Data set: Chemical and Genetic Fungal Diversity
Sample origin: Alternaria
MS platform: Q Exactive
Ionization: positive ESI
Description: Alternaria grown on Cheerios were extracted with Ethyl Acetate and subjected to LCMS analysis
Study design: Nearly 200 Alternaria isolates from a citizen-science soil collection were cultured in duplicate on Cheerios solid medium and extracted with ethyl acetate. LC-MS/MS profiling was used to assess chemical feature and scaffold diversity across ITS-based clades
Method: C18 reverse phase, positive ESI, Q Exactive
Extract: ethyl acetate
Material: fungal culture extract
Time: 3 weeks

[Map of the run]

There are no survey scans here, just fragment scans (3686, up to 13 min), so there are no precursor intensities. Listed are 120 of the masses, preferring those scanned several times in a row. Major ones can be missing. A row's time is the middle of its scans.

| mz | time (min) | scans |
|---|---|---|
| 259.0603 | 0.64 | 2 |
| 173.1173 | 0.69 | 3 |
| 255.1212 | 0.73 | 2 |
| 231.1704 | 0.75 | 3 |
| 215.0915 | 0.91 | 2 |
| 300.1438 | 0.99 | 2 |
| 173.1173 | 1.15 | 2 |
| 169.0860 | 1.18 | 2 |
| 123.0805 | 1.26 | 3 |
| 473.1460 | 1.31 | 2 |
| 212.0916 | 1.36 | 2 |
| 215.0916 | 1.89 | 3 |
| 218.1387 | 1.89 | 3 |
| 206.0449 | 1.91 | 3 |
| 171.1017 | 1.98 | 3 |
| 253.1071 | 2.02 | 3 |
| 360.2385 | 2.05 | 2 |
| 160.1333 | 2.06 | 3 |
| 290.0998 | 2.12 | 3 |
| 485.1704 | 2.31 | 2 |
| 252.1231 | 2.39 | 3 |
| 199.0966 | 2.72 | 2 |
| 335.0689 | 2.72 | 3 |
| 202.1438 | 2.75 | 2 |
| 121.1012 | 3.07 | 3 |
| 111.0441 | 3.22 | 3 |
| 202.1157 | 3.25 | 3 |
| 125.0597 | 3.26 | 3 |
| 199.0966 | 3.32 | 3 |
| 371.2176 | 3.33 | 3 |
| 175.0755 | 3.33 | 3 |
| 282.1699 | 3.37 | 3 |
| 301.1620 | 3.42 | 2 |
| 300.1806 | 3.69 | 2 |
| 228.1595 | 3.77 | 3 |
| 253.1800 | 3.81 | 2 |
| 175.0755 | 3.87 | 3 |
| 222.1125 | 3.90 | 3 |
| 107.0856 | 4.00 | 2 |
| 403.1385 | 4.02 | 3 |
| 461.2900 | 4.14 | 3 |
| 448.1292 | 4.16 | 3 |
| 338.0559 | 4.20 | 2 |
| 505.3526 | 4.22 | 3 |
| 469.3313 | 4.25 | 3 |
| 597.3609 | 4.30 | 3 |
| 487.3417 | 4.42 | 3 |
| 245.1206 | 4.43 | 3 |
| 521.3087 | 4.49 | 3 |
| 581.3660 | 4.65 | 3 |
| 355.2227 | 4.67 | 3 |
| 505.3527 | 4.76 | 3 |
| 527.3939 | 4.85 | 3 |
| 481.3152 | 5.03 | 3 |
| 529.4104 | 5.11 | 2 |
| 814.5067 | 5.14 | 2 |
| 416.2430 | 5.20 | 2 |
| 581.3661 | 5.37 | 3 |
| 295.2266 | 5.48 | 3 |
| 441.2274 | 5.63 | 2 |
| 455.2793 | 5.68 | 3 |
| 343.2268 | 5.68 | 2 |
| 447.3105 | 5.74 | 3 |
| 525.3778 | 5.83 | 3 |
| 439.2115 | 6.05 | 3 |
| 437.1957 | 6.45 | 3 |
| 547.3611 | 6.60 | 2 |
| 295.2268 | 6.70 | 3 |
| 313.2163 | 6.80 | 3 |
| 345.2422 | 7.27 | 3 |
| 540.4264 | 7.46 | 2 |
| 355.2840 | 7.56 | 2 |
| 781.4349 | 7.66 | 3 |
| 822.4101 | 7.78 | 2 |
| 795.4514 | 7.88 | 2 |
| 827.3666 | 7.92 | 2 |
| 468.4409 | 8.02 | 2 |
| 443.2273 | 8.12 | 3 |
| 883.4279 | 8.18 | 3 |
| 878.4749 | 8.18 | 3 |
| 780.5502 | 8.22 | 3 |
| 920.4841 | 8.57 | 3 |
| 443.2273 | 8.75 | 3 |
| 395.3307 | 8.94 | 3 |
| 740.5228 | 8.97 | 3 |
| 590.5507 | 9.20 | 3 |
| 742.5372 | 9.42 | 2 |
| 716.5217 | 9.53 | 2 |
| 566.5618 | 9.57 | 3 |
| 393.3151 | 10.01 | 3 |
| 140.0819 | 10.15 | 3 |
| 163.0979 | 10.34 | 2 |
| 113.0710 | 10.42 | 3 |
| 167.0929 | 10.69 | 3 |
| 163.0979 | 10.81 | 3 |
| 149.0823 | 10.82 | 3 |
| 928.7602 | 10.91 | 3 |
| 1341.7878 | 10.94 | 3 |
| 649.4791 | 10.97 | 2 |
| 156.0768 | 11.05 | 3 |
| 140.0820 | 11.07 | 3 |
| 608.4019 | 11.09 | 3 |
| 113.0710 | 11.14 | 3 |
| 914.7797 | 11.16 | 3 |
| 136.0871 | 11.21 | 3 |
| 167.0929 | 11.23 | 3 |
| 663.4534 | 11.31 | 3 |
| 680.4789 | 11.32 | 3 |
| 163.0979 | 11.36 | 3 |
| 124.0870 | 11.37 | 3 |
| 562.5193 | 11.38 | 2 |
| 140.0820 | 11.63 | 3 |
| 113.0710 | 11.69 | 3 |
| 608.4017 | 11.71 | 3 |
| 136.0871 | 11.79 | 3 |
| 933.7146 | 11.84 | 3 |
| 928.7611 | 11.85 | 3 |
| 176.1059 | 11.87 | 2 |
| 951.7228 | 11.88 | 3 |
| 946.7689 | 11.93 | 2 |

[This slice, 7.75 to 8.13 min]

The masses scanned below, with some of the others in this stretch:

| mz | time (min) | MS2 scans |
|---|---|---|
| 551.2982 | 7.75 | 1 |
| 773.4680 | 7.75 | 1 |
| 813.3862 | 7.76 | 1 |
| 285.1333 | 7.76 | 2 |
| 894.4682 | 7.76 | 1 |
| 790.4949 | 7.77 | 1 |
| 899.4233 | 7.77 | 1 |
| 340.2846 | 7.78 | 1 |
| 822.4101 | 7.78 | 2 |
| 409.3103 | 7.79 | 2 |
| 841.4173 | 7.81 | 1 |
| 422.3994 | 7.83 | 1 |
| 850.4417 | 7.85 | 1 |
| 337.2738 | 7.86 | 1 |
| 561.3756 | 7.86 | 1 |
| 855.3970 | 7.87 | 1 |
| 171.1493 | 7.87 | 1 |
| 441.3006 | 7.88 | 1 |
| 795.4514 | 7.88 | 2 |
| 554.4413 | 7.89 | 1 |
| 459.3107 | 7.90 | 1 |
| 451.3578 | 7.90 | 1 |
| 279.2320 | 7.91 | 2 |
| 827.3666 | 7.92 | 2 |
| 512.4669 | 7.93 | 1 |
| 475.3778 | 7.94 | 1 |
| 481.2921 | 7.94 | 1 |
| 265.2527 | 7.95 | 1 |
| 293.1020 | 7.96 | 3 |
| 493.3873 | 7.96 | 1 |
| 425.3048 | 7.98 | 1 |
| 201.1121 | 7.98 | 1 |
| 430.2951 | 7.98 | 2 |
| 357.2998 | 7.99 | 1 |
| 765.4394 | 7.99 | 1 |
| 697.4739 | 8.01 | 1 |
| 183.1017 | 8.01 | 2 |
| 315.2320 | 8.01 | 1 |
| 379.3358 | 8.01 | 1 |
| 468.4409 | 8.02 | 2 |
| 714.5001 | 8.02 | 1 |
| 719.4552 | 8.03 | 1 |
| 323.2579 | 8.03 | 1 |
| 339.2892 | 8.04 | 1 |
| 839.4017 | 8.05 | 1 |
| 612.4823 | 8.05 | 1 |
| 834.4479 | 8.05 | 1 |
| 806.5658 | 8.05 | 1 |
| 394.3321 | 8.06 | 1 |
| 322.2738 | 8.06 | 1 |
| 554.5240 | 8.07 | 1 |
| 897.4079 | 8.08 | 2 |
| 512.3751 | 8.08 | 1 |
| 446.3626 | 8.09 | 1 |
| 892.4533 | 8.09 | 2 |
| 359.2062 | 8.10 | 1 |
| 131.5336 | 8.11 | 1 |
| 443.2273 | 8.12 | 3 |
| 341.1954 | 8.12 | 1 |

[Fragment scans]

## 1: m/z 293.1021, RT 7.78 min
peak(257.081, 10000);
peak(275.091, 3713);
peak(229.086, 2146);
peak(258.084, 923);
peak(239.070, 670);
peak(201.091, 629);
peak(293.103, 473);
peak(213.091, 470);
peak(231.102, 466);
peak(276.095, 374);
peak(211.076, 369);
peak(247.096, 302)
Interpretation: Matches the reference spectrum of Altenuene. Formula C15H16O6, ion [M+H]+, structure COc1cc(O)c2c(c1)C1=CC(O)C(O)CC1(C)OC2=O.
Assigned peaks:
- 213.091 C14H13O2+ (loss of CH4O4)
- 229.086 C14H13O3+ (loss of CH2O2 + H2O)
- 231.102 C14H15O3+ (loss of CH2O3)
- 239.070 C15H11O3+ (loss of 3 H2O)
- 247.096 C14H15O4+ (loss of CH2O2)
- 257.081 C15H13O4+ (loss of 2 H2O)
- 275.091 C15H15O5+ (loss of H2O)
- 293.103 C15H17O6+ (precursor)

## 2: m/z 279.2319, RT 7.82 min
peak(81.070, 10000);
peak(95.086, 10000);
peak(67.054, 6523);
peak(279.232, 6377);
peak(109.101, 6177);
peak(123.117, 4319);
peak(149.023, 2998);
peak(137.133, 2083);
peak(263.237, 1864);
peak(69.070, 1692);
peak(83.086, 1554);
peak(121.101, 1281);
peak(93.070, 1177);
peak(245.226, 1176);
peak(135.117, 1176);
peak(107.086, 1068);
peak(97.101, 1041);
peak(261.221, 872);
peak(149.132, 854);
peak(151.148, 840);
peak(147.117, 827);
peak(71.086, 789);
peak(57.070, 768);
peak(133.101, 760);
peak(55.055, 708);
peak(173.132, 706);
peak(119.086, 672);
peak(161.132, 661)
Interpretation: Composition C18H31O2+; not identified further. Confidence 1.00.
Assigned peaks:
- 55.055 C4H7+
- 57.070 C4H9+
- 67.054 C5H7+
- 69.070 C5H9+
- 71.086 C5H11+
- 81.070 C6H9+
- 83.086 C6H11+
- 93.070 C7H9+
- 95.086 C7H11+
- 97.101 C7H13+
- 107.086 C8H11+
- 109.101 C8H13+
- 119.086 C9H11+
- 123.117 C9H15+
- 133.101 C10H13+
- 135.117 C10H15+
- 137.133 C10H17+
- 147.117 C11H15+
- 149.132 C11H17+
- 151.148 C11H19+
- 161.132 C12H17+
- 261.221 C18H29O+ (loss of H2O)
- 279.232 C18H31O2+ (precursor)

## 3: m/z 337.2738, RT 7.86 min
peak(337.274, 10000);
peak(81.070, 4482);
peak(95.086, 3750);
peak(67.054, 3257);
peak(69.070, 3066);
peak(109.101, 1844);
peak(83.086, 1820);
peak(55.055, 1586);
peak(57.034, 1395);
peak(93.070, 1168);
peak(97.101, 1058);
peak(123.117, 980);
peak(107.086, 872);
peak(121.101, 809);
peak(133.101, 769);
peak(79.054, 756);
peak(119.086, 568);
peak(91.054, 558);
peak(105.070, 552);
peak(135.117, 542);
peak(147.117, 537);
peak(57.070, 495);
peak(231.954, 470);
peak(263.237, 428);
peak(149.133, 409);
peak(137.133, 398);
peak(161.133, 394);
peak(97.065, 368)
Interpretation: Composition C21H37O3+; not identified further. Confidence 1.00.
Assigned peaks:
- 55.055 C4H7+
- 57.034 C3H5O+
- 57.070 C4H9+
- 67.054 C5H7+
- 69.070 C5H9+
- 79.054 C6H7+
- 81.070 C6H9+
- 83.086 C6H11+
- 91.054 C7H7+
- 93.070 C7H9+
- 95.086 C7H11+
- 97.065 C6H9O+
- 97.101 C7H13+
- 105.070 C8H9+
- 107.086 C8H11+
- 109.101 C8H13+
- 119.086 C9H11+
- 123.117 C9H15+
- 133.101 C10H13+
- 135.117 C10H15+
- 137.133 C10H17+
- 147.117 C11H15+
- 149.133 C11H17+
- 161.133 C12H17+
- 263.237 C18H31O+ (loss of C3H6O2)
- 337.274 C21H37O3+ (precursor)

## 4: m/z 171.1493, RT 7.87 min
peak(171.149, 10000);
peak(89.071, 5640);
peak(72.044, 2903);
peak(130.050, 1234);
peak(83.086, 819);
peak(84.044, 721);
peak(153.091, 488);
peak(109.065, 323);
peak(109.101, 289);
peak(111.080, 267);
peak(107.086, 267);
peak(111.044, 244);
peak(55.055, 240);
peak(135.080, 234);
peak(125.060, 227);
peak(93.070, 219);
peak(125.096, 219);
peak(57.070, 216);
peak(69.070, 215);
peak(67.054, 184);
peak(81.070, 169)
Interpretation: Likely formula C9H18N2O ([M+H]+, ion C9H19N2O+). Confidence 0.94.
Assigned peaks:
- 55.055 C4H7+
- 72.044 C3H6NO+ (loss of C6H13N)
- 83.086 C6H11+ (loss of C3H8N2O)
- 84.044 C4H6NO+ (loss of C5H13N)
- 89.071 C3H9N2O+ (loss of C6H10)
- 107.086 C8H11+
- 109.101 C8H13+ (loss of CH6N2O)
- 111.080 C7H11O+ (loss of C2H8N2)
- 171.149 C9H19N2O+ (precursor)
Chance of each structure for C9H18N2O [M+H]+:
- 3-Cyclohexyl-1,1-dimethylurea, CN(C)C(=O)NC1CCCCC1: 14%
- not listed: 86%

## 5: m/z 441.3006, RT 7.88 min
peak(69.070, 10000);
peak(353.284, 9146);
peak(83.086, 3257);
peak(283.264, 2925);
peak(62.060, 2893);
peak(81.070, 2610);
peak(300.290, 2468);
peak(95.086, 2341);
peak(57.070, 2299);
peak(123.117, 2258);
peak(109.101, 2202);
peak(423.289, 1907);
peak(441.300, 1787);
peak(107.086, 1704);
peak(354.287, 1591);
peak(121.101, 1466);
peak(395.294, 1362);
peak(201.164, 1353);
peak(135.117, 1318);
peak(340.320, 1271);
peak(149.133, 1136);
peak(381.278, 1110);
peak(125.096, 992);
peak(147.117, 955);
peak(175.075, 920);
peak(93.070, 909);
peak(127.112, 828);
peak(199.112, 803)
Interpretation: Composition C28H41O4+; not identified further. Confidence 0.99.
Assigned peaks:
- 57.070 C4H9+
- 69.070 C5H9+
- 81.070 C6H9+
- 83.086 C6H11+
- 93.070 C7H9+
- 95.086 C7H11+
- 107.086 C8H11+
- 109.101 C8H13+
- 123.117 C9H15+
- 125.096 C8H13O+
- 127.112 C8H15O+
- 135.117 C10H15+
- 147.117 C11H15+
- 149.133 C11H17+
- 175.075 C11H11O2+
- 199.112 C14H15O+
- 201.164 C15H21+
- 283.264 C18H35O2+
- 353.284 C25H37O+ (loss of C3H4O3)
- 381.278 C26H37O2+ (loss of C2H4O2)
- 395.294 C27H39O2+ (loss of CH2O2)
- 423.289 C28H39O3+ (loss of H2O)
- 441.300 C28H41O4+ (precursor)

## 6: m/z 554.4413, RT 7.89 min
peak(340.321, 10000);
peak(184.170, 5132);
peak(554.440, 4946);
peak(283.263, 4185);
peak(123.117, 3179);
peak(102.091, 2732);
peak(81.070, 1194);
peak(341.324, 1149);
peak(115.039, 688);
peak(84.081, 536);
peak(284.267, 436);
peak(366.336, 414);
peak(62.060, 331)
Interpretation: Composition C32H60NO6+; not identified further. Confidence 0.96.
Assigned peaks:
- 81.070 C6H9+
- 84.081 C5H10N+
- 102.091 C5H12NO+
- 115.039 C5H7O3+
- 123.117 C9H15+
- 184.170 C11H22NO+
- 283.263 C18H35O2+
- 340.321 C21H42NO2+
- 366.336 C23H44NO2+
- 554.440 C32H60NO6+ (precursor)

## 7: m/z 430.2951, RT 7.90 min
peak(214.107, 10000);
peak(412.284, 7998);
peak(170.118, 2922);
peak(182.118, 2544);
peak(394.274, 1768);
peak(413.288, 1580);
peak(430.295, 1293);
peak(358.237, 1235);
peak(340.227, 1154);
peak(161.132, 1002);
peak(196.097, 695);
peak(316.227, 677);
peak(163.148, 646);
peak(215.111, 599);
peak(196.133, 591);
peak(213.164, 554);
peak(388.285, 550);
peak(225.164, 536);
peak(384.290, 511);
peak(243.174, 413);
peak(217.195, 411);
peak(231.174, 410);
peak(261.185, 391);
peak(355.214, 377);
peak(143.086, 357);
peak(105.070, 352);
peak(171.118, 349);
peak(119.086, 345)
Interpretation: Level 2: C26H39NO4 | [M+H]+ | C(=O)(c1c(O)c(C(C)CC)n(C)c1O)C1C2C(C)CC(C)CC2C=CC1C1(C)OC1C.
Assigned peaks:
- 105.070 C8H9+
- 119.086 C9H11+
- 143.086 C11H11+
- 161.132 C12H17+
- 163.148 C12H19+
- 170.118 C9H16NO2+ (piece *c1c(O)c(C(C)CC)n(C)c1O)
- 182.118 C10H16NO2+
- 196.097 C10H14NO3+ (piece *C(=O)c1c(O)c(C(C)CC)n(C)c1O)
- 196.133 C11H18NO2+
- 213.164 C16H21+
- 214.107 C10H16NO4+
- 217.195 C16H25+
- 225.164 C17H21+
- 231.174 C16H23O+
- 243.174 C17H23O+
- 261.185 C17H25O2+ (piece *C(=O)C1C2C(C)CC(C)CC2C=CC1C1(C)OC1C)
- 316.227 C20H30NO2+
- 340.227 C22H30NO2+ (loss of C4H10O2)
- 358.237 C22H32NO3+ (piece *C1C=CC2CC(C)CC(C)C2C1C(=O)c1c(O)c(C(C)CC)n(C)c1O)
- 384.290 C25H38NO2+ (loss of CH2O2)
- 388.285 C24H38NO3+ (loss of C2H2O)
- 394.274 C26H36NO2+ (loss of 2 H2O)
- 412.284 C26H38NO3+ (loss of H2O)
- 430.295 C26H40NO4+ (precursor)

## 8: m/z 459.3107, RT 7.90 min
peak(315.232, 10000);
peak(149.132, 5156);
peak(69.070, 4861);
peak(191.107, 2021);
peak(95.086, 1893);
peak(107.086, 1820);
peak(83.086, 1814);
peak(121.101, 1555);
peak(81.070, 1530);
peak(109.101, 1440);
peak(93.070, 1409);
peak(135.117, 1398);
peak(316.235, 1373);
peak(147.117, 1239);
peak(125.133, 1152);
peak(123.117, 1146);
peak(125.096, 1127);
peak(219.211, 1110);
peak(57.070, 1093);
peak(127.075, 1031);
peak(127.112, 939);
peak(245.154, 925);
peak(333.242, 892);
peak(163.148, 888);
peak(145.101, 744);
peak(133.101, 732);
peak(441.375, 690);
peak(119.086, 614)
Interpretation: Composition C28H43O5+; not identified further. Confidence 0.98.
Assigned peaks:
- 57.070 C4H9+
- 69.070 C5H9+
- 81.070 C6H9+
- 83.086 C6H11+
- 93.070 C7H9+
- 95.086 C7H11+
- 107.086 C8H11+
- 109.101 C8H13+
- 119.086 C9H11+
- 123.117 C9H15+
- 125.096 C8H13O+
- 125.133 C9H17+
- 127.075 C7H11O2+
- 127.112 C8H15O+
- 133.101 C10H13+
- 135.117 C10H15+
- 145.101 C11H13+
- 147.117 C11H15+
- 149.132 C11H17+
- 163.148 C12H19+
- 191.107 C12H15O2+
- 219.211 C16H27+
- 245.154 C16H21O2+
- 315.232 C21H31O2+
- 333.242 C21H33O3+

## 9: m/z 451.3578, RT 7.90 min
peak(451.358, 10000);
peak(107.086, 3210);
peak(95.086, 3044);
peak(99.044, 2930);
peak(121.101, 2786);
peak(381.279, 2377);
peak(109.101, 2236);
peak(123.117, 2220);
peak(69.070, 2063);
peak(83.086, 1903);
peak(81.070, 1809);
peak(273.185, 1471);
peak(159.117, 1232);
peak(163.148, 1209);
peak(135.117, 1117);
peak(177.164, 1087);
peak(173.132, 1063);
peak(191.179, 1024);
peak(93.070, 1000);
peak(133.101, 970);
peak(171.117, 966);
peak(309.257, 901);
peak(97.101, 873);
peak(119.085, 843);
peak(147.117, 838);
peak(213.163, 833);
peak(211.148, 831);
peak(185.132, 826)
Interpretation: Composition C31H47O2+; not identified further. Confidence 1.00.
Assigned peaks:
- 69.070 C5H9+
- 81.070 C6H9+
- 83.086 C6H11+
- 93.070 C7H9+
- 95.086 C7H11+
- 97.101 C7H13+
- 99.044 C5H7O2+
- 107.086 C8H11+
- 109.101 C8H13+
- 119.085 C9H11+
- 123.117 C9H15+
- 133.101 C10H13+
- 135.117 C10H15+
- 147.117 C11H15+
- 159.117 C12H15+
- 163.148 C12H19+
- 171.117 C13H15+
- 173.132 C13H17+
- 177.164 C13H21+
- 185.132 C14H17+
- 191.179 C14H23+
- 211.148 C16H19+
- 213.163 C16H21+
- 273.185 C18H25O2+
- 309.257 C23H33+
- 381.279 C26H37O2+ (loss of C5H10)
- 451.358 C31H47O2+ (precursor)

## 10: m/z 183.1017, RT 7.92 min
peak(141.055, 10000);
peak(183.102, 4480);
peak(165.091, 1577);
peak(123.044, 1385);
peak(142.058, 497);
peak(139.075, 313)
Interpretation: Composition C10H15O3+; not identified further. Confidence 1.00.
Assigned peaks:
- 123.044 C7H7O2+ (loss of C3H8O)
- 141.055 C7H9O3+ (loss of C3H6)
- 165.091 C10H13O2+ (loss of H2O)
- 183.102 C10H15O3+ (precursor)

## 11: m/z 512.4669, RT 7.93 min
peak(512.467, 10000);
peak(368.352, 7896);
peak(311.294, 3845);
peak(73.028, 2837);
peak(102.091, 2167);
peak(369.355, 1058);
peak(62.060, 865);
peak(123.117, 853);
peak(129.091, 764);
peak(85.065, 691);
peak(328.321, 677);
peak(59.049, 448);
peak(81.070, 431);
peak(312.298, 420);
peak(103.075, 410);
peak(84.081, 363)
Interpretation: Composition C31H62NO4+; not identified further. Confidence 0.97.
Assigned peaks:
- 59.049 C3H7O+
- 62.060 C2H8NO+
- 73.028 C3H5O2+
- 81.070 C6H9+
- 84.081 C5H10N+
- 85.065 C5H9O+
- 102.091 C5H12NO+
- 103.075 C5H11O2+
- 123.117 C9H15+
- 129.091 C7H13O2+
- 311.294 C20H39O2+
- 328.321 C20H42NO2+
- 368.352 C23H46NO2+
- 512.467 C31H62NO4+ (precursor)

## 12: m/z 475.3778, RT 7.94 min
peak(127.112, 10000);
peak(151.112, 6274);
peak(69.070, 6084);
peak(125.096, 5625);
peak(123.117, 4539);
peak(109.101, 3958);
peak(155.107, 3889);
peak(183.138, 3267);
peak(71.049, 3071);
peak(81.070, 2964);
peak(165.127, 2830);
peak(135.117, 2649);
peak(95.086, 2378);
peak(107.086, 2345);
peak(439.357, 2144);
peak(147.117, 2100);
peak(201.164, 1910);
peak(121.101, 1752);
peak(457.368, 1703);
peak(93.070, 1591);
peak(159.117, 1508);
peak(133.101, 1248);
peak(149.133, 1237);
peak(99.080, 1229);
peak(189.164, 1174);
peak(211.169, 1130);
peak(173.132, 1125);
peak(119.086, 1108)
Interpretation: Composition C30H51O4+; not identified further. Confidence 1.00.
Assigned peaks:
- 69.070 C5H9+
- 71.049 C4H7O+
- 81.070 C6H9+
- 93.070 C7H9+
- 95.086 C7H11+
- 99.080 C6H11O+
- 107.086 C8H11+
- 109.101 C8H13+
- 119.086 C9H11+
- 123.117 C9H15+
- 125.096 C8H13O+
- 127.112 C8H15O+
- 133.101 C10H13+
- 135.117 C10H15+
- 147.117 C11H15+
- 149.133 C11H17+
- 151.112 C10H15O+
- 155.107 C9H15O2+
- 159.117 C12H15+
- 165.127 C11H17O+
- 173.132 C13H17+
- 183.138 C11H19O2+
- 189.164 C14H21+
- 201.164 C15H21+
- 211.169 C13H23O2+
- 439.357 C30H47O2+ (loss of 2 H2O)
- 457.368 C30H49O3+ (loss of H2O)

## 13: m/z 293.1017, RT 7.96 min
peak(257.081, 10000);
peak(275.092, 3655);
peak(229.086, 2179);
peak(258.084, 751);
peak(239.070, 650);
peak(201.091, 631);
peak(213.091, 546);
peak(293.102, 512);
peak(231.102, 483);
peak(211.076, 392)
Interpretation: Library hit: Altenuene; C15H16O6; [M+H]+; c1c(OC)cc(O)c2c1C1=CC(O)C(O)CC1(C)OC2=O.
Assigned peaks:
- 201.091 C13H13O2+ (loss of C2H4O4)
- 211.076 C14H11O2+
- 213.091 C14H13O2+ (loss of CH4O4)
- 229.086 C14H13O3+ (loss of CH2O2 + H2O)
- 231.102 C14H15O3+ (loss of CH2O3)
- 239.070 C15H11O3+ (loss of 3 H2O)
- 257.081 C15H13O4+ (loss of 2 H2O)
- 275.092 C15H15O5+ (loss of H2O)
- 293.102 C15H17O6+ (precursor)

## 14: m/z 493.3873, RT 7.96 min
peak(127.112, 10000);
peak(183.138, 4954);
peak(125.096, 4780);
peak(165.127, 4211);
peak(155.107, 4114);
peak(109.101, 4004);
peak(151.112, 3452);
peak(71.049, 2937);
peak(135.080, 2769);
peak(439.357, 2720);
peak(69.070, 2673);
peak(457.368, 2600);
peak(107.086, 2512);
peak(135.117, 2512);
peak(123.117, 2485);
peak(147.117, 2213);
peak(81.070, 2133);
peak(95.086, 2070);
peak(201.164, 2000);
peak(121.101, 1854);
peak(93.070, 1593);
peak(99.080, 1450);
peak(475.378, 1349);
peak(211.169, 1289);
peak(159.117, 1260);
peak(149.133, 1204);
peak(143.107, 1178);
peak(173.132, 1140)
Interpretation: Likely formula C30H52O5 ([M+H]+, ion C30H53O5+). Confidence 0.73.
Assigned peaks:
- 69.070 C5H9+
- 71.049 C4H7O+
- 81.070 C6H9+
- 93.070 C7H9+
- 95.086 C7H11+
- 99.080 C6H11O+
- 107.086 C8H11+
- 109.101 C8H13+
- 123.117 C9H15+
- 125.096 C8H13O+
- 127.112 C8H15O+
- 135.080 C9H11O+
- 135.117 C10H15+
- 143.107 C8H15O2+
- 147.117 C11H15+
- 149.133 C11H17+
- 151.112 C10H15O+
- 155.107 C9H15O2+
- 159.117 C12H15+
- 165.127 C11H17O+
- 173.132 C13H17+
- 183.138 C11H19O2+
- 201.164 C15H21+
- 211.169 C13H23O2+
- 439.357 C30H47O2+ (loss of 3 H2O)
- 457.368 C30H49O3+ (loss of 2 H2O)
- 475.378 C30H51O4+ (loss of H2O)

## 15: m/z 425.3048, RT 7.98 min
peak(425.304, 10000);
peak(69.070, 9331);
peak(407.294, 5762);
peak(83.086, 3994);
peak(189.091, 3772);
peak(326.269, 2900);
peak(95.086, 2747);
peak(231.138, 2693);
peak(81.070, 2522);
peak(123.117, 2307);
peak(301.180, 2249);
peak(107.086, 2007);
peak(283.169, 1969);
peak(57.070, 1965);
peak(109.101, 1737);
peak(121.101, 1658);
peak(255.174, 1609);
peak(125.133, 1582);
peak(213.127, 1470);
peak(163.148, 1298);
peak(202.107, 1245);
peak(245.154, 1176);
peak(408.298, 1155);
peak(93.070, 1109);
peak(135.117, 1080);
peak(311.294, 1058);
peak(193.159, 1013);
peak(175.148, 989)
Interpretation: Composition C28H41O3+; not identified further. Confidence 1.00.
Assigned peaks:
- 57.070 C4H9+
- 69.070 C5H9+
- 81.070 C6H9+
- 83.086 C6H11+
- 93.070 C7H9+
- 95.086 C7H11+
- 107.086 C8H11+
- 109.101 C8H13+
- 123.117 C9H15+
- 125.133 C9H17+
- 135.117 C10H15+
- 163.148 C12H19+
- 175.148 C13H19+
- 189.091 C12H13O2+
- 193.159 C13H21O+
- 213.127 C15H17O+
- 231.138 C15H19O2+
- 245.154 C16H21O2+
- 255.174 C18H23O+
- 283.169 C19H23O2+
- 301.180 C19H25O3+
- 407.294 C28H39O2+ (loss of H2O)
- 425.304 C28H41O3+ (precursor)

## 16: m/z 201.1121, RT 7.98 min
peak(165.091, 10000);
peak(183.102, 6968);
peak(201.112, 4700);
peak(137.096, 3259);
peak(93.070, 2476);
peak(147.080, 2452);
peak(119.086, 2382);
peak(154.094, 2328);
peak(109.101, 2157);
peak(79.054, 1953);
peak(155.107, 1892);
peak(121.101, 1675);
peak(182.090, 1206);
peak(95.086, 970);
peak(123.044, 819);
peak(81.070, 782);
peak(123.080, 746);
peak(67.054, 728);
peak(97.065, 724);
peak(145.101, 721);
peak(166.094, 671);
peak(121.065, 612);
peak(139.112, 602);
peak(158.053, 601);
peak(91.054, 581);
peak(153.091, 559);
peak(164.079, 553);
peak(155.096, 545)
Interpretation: Composition C10H17O4+; not identified further. Confidence 1.00.
Assigned peaks:
- 67.054 C5H7+
- 79.054 C6H7+
- 81.070 C6H9+
- 91.054 C7H7+
- 93.070 C7H9+
- 95.086 C7H11+
- 97.065 C6H9O+
- 109.101 C8H13+ (loss of C2H4O4)
- 119.086 C9H11+
- 121.065 C8H9O+
- 123.044 C7H7O2+
- 123.080 C8H11O+ (loss of C2H6O3)
- 137.096 C9H13O+ (loss of CH2O2 + H2O)
- 139.112 C9H15O+ (loss of CH2O3)
- 147.080 C10H11O+ (loss of 3 H2O)
- 153.091 C9H13O2+ (loss of CH4O2)
- 155.107 C9H15O2+ (loss of CH2O2)
- 165.091 C10H13O2+ (loss of 2 H2O)
- 183.102 C10H15O3+ (loss of H2O)
- 201.112 C10H17O4+ (precursor)

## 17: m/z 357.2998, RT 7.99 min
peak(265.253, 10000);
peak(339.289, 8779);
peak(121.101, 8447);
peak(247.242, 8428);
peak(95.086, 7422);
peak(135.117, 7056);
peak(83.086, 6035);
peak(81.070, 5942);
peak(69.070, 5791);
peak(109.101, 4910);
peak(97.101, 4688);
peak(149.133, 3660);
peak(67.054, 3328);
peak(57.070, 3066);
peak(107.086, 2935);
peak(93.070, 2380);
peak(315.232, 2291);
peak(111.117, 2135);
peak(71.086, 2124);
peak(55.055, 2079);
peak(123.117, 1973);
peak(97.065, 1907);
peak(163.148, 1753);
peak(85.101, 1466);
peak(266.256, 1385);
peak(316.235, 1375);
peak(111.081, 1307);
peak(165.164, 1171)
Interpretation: MG 18:1, C21H40O4, [M+H]+ (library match).
Assigned peaks:
- 55.055 C4H7+
- 57.070 C4H9+
- 67.054 C5H7+
- 69.070 C5H9+
- 71.086 C5H11+
- 81.070 C6H9+
- 83.086 C6H11+
- 85.101 C6H13+
- 93.070 C7H9+
- 95.086 C7H11+
- 97.065 C6H9O+
- 97.101 C7H13+
- 107.086 C8H11+
- 109.101 C8H13+
- 111.081 C7H11O+
- 111.117 C8H15+
- 123.117 C9H15+
- 135.117 C10H15+
- 149.133 C11H17+
- 163.148 C12H19+
- 165.164 C12H21+
- 247.242 C18H31+
- 265.253 C18H33O+ (loss of C3H8O3)
- 339.289 C21H39O3+ (loss of H2O)

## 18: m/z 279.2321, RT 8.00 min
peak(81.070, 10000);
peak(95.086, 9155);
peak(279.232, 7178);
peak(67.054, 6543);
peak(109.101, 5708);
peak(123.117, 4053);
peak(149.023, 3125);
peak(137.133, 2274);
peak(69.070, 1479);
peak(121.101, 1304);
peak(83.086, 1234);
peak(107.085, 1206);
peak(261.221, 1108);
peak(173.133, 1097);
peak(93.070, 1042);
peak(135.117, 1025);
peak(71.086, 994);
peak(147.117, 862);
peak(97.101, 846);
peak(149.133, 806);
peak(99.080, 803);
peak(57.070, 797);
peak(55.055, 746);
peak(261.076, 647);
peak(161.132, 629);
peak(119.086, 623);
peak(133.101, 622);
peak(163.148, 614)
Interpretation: Composition C18H31O2+; not identified further. Confidence 1.00. Class: Fatty Acyls.
Assigned peaks:
- 55.055 C4H7+
- 57.070 C4H9+
- 67.054 C5H7+
- 69.070 C5H9+
- 71.086 C5H11+
- 81.070 C6H9+
- 83.086 C6H11+
- 93.070 C7H9+
- 95.086 C7H11+
- 97.101 C7H13+
- 99.080 C6H11O+
- 107.085 C8H11+
- 109.101 C8H13+
- 119.086 C9H11+
- 123.117 C9H15+
- 133.101 C10H13+
- 135.117 C10H15+
- 137.133 C10H17+
- 147.117 C11H15+
- 149.133 C11H17+
- 161.132 C12H17+
- 163.148 C12H19+
- 261.221 C18H29O+ (loss of H2O)
- 279.232 C18H31O2+ (precursor)

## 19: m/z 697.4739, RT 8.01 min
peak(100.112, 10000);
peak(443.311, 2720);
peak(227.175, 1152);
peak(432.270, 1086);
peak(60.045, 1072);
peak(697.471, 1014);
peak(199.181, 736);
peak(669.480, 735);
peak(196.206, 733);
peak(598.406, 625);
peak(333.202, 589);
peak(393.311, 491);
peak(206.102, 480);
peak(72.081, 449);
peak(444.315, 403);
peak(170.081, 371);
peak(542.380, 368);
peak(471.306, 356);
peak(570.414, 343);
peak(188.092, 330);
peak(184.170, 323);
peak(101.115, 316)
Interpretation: Composition C36H65N4O9+; not identified further. Another ion of the same compound would help confirm this. Confidence 0.94.
Assigned peaks:
- 60.045 C2H6NO+
- 72.081 C4H10N+
- 100.112 C6H14N+
- 196.206 C13H26N+
- 199.181 C11H23N2O+
- 206.102 C8H16NO5+
- 227.175 C12H23N2O2+
- 333.202 C15H29N2O6+
- 393.311 C23H41N2O3+
- 432.270 C20H38N3O7+
- 443.311 C23H43N2O6+
- 598.406 C31H56N3O8+ (loss of C5H9NO)
- 669.480 C35H65N4O8+ (loss of CO)
- 697.471 C36H65N4O9+ (precursor)

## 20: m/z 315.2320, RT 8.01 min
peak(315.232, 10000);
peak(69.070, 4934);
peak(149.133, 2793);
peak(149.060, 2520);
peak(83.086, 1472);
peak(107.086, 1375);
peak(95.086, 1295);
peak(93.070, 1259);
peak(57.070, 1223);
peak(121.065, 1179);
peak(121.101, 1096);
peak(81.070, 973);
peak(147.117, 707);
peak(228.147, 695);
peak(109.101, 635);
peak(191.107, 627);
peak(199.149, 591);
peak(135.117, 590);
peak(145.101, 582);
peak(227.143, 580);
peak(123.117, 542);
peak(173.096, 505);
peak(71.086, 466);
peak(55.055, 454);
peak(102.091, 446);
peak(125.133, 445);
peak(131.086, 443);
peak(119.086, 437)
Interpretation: Composition C21H31O2+; not identified further. Confidence 1.00.
Assigned peaks:
- 55.055 C4H7+
- 57.070 C4H9+
- 69.070 C5H9+
- 71.086 C5H11+
- 81.070 C6H9+
- 83.086 C6H11+
- 93.070 C7H9+
- 95.086 C7H11+
- 107.086 C8H11+
- 109.101 C8H13+
- 119.086 C9H11+
- 121.065 C8H9O+
- 123.117 C9H15+
- 125.133 C9H17+
- 131.086 C10H11+
- 135.117 C10H15+
- 145.101 C11H13+
- 147.117 C11H15+
- 149.060 C9H9O2+
- 149.133 C11H17+
- 173.096 C12H13O+
- 191.107 C12H15O2+
- 199.149 C15H19+
- 227.143 C16H19O+ (loss of C5H12O)
- 315.232 C21H31O2+ (precursor)

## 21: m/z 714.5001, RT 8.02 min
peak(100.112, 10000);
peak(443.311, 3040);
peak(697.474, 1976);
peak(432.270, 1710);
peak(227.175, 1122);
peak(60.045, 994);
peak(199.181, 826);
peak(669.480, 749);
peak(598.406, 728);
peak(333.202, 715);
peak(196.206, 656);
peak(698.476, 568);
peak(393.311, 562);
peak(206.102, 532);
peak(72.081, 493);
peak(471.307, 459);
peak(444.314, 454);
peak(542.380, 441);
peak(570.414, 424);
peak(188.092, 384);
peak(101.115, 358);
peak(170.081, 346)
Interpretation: Likely formula C36H64N4O9 ([M+NH4]+, ion C36H68N5O9+). Confidence 0.99.
Assigned peaks:
- 60.045 C2H6NO+
- 72.081 C4H10N+
- 100.112 C6H14N+
- 196.206 C13H26N+
- 199.181 C11H23N2O+
- 206.102 C8H16NO5+
- 227.175 C12H23N2O2+
- 333.202 C15H29N2O6+
- 393.311 C23H41N2O3+
- 432.270 C20H38N3O7+
- 443.311 C23H43N2O6+
- 471.307 C24H43N2O7+
- 542.380 C28H52N3O7+
- 598.406 C31H56N3O8+
- 669.480 C35H65N4O8+ (loss of CH3NO)
- 697.474 C36H65N4O9+ (loss of NH3)

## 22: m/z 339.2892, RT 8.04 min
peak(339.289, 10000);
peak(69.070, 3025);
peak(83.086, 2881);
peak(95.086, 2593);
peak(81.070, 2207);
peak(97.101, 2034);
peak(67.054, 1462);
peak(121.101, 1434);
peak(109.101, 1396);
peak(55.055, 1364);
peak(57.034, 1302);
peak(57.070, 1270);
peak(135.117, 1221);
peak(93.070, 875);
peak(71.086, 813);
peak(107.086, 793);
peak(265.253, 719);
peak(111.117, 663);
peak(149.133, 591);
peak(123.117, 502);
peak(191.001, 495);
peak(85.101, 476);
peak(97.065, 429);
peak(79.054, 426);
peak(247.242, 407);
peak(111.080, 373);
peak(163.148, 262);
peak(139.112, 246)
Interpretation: Appears at about the same time as scan 17, and the two masses fit one molecule, C21H40O4, as [M+H]+ there and [M+H-H2O]+ here. So this ion is probably C21H39O3+.
Assigned peaks:
- 55.055 C4H7+
- 57.034 C3H5O+
- 57.070 C4H9+
- 67.054 C5H7+
- 69.070 C5H9+
- 71.086 C5H11+
- 79.054 C6H7+
- 81.070 C6H9+
- 83.086 C6H11+
- 85.101 C6H13+
- 93.070 C7H9+
- 95.086 C7H11+
- 97.065 C6H9O+
- 97.101 C7H13+
- 107.086 C8H11+
- 109.101 C8H13+
- 111.080 C7H11O+
- 111.117 C8H15+
- 123.117 C9H15+
- 135.117 C10H15+
- 139.112 C9H15O+
- 149.133 C11H17+
- 163.148 C12H19+
- 247.242 C18H31+ (loss of C3H8O3)
- 265.253 C18H33O+ (loss of C3H6O2)
- 339.289 C21H39O3+ (precursor)

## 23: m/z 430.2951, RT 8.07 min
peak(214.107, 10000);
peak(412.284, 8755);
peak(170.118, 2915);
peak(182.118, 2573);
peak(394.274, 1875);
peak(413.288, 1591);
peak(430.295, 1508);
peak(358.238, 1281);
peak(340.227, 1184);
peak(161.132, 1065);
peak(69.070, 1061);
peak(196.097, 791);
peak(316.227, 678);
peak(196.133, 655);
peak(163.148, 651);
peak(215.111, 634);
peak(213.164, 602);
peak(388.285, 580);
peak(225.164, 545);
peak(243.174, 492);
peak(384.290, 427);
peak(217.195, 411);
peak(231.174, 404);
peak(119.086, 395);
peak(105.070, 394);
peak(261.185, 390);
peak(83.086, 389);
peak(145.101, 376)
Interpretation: C26H39NO4, [M+H]+, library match (level 2). SMILES CCC(C)c1c(O)c(C(=O)C2C3C(C)CC(C)CC3C=CC2C2(C)OC2C)c(O)n1C.
Assigned peaks:
- 69.070 C5H9+
- 105.070 C8H9+
- 119.086 C9H11+
- 145.101 C11H13+
- 161.132 C12H17+
- 163.148 C12H19+
- 170.118 C9H16NO2+ (piece *c1c(O)c(C(C)CC)n(C)c1O)
- 182.118 C10H16NO2+
- 196.097 C10H14NO3+ (piece *C(=O)c1c(O)c(C(C)CC)n(C)c1O)
- 196.133 C11H18NO2+
- 213.164 C16H21+
- 214.107 C10H16NO4+
- 217.195 C16H25+
- 225.164 C17H21+
- 231.174 C16H23O+
- 243.174 C17H23O+
- 261.185 C17H25O2+ (piece *C(=O)C1C2C(C)CC(C)CC2C=CC1C1(C)OC1C)
- 316.227 C20H30NO2+
- 340.227 C22H30NO2+ (loss of C4H10O2)
- 358.238 C22H32NO3+ (piece *C1C=CC2CC(C)CC(C)C2C1C(=O)c1c(O)c(C(C)CC)n(C)c1O)
- 384.290 C25H38NO2+ (loss of CH2O2)
- 388.285 C24H38NO3+ (loss of C2H2O)
- 394.274 C26H36NO2+ (loss of 2 H2O)
- 412.284 C26H38NO3+ (loss of H2O)
- 430.295 C26H40NO4+ (precursor)

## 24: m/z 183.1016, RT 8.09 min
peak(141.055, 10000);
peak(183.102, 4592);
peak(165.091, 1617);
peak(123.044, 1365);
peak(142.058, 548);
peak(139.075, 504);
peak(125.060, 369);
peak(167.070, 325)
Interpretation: Composition C10H15O3+; not identified further. Confidence 1.00.
Assigned peaks:
- 123.044 C7H7O2+ (loss of C3H8O)
- 139.075 C8H11O2+ (loss of C2H4O)
- 141.055 C7H9O3+ (loss of C3H6)
- 165.091 C10H13O2+ (loss of H2O)
- 183.102 C10H15O3+ (precursor)

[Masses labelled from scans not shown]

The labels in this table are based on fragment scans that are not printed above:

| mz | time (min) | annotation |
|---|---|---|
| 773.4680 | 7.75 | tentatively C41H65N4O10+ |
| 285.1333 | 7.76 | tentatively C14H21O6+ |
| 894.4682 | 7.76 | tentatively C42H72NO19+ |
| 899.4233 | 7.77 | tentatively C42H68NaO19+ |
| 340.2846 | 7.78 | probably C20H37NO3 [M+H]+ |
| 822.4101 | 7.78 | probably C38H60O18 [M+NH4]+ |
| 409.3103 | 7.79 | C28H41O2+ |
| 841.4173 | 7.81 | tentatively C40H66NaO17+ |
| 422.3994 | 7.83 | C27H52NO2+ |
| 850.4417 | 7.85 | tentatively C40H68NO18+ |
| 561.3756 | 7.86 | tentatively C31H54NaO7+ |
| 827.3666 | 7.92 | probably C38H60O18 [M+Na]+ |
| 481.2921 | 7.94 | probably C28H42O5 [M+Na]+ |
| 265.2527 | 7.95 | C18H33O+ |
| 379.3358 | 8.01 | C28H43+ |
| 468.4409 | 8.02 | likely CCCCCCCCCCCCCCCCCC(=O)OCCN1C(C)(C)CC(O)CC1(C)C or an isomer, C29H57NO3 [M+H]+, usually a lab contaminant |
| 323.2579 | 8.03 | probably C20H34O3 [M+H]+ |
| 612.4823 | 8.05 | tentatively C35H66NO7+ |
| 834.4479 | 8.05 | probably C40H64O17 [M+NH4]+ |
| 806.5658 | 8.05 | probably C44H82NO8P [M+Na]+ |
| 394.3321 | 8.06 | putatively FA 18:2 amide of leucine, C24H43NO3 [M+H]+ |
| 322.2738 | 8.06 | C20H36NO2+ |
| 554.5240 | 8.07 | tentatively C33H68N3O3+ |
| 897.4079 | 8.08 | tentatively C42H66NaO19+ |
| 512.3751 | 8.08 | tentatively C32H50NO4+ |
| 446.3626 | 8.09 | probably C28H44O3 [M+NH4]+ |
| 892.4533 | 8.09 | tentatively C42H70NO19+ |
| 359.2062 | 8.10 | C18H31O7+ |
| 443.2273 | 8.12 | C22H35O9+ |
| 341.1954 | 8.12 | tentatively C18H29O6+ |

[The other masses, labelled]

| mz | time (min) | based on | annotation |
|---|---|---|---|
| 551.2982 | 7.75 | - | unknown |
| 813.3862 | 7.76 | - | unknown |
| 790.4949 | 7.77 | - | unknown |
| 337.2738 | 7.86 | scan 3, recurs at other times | C21H37O3+ (perhaps background, or a peak's tail) |
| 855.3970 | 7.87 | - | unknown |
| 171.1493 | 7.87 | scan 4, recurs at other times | probably C9H18N2O [M+H]+ (perhaps background, or a peak's tail) |
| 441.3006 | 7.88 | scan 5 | C28H41O4+ |
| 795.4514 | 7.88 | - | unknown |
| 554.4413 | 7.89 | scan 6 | C32H60NO6+ |
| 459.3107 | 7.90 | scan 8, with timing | probably [M+H]+ of the molecule that gives 481.2921 (C28H42O5) |
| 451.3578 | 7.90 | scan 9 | C31H47O2+ |
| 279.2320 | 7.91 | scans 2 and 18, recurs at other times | C18H31O2+ (perhaps background, or a peak's tail) |
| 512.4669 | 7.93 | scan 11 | C31H62NO4+ |
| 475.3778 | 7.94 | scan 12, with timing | probably [M+H-H2O]+ of the molecule that gives 493.3873 (C30H52O5) |
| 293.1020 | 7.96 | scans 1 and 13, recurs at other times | putatively Altenuene, C15H16O6 [M+H]+ (perhaps background, or a peak's tail) |
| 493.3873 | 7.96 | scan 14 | probably C30H52O5 [M+H]+ |
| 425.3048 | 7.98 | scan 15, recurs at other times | C28H41O3+ (perhaps background, or a peak's tail) |
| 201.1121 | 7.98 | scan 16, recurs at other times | C10H17O4+ (perhaps background, or a peak's tail) |
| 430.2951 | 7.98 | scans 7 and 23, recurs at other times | putatively CCC(C)c1c(O)c(C(=O)C2C3C(C)CC(C)CC3C=CC2C2(C)OC2C)c(O)n1C, C26H39NO4 [M+H]+ (perhaps background, or a peak's tail) |
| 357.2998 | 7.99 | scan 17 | putatively MG 18:1, C21H40O4 [M+H]+ |
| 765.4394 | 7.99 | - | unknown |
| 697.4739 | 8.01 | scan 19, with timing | probably [M+H]+ of the molecule that gives 714.5001 (C36H64N4O9) |
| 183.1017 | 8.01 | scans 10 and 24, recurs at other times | C10H15O3+ (perhaps background, or a peak's tail) |
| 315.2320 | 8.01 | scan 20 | C21H31O2+ |
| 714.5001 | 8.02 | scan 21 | probably C36H64N4O9 [M+NH4]+ |
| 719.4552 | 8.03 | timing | probably [M+Na]+ of the molecule that gives 714.5001 (C36H64N4O9) |
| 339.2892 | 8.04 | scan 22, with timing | probably [M+H-H2O]+ of the molecule that gives 357.2998 (putatively MG 18:1) |
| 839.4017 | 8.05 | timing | probably [M+Na]+ of the molecule that gives 834.4479 (C40H64O17) |
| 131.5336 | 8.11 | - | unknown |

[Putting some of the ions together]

- At 7.94 min, 2 masses probably come from one molecule, C28H42O5: 481.2921 [M+Na]+ and 459.3107 [M+H]+.
- At 7.96 min, 2 masses probably come from one molecule, C30H52O5: 493.3873 [M+H]+ and 475.3778 [M+H-H2O]+.
- At 7.99 min, 2 masses probably come from one molecule, putatively MG 18:1 (C21H40O4): 357.2998 [M+H]+ and 339.2892 [M+H-H2O]+.
- At 8.02 min, 3 masses probably come from one molecule, C36H64N4O9: 714.5001 [M+NH4]+, 697.4739 [M+H]+ and 719.4552 [M+Na]+.
- At 8.05 min, 2 masses probably come from one molecule, C40H64O17: 834.4479 [M+NH4]+ and 839.4017 [M+Na]+.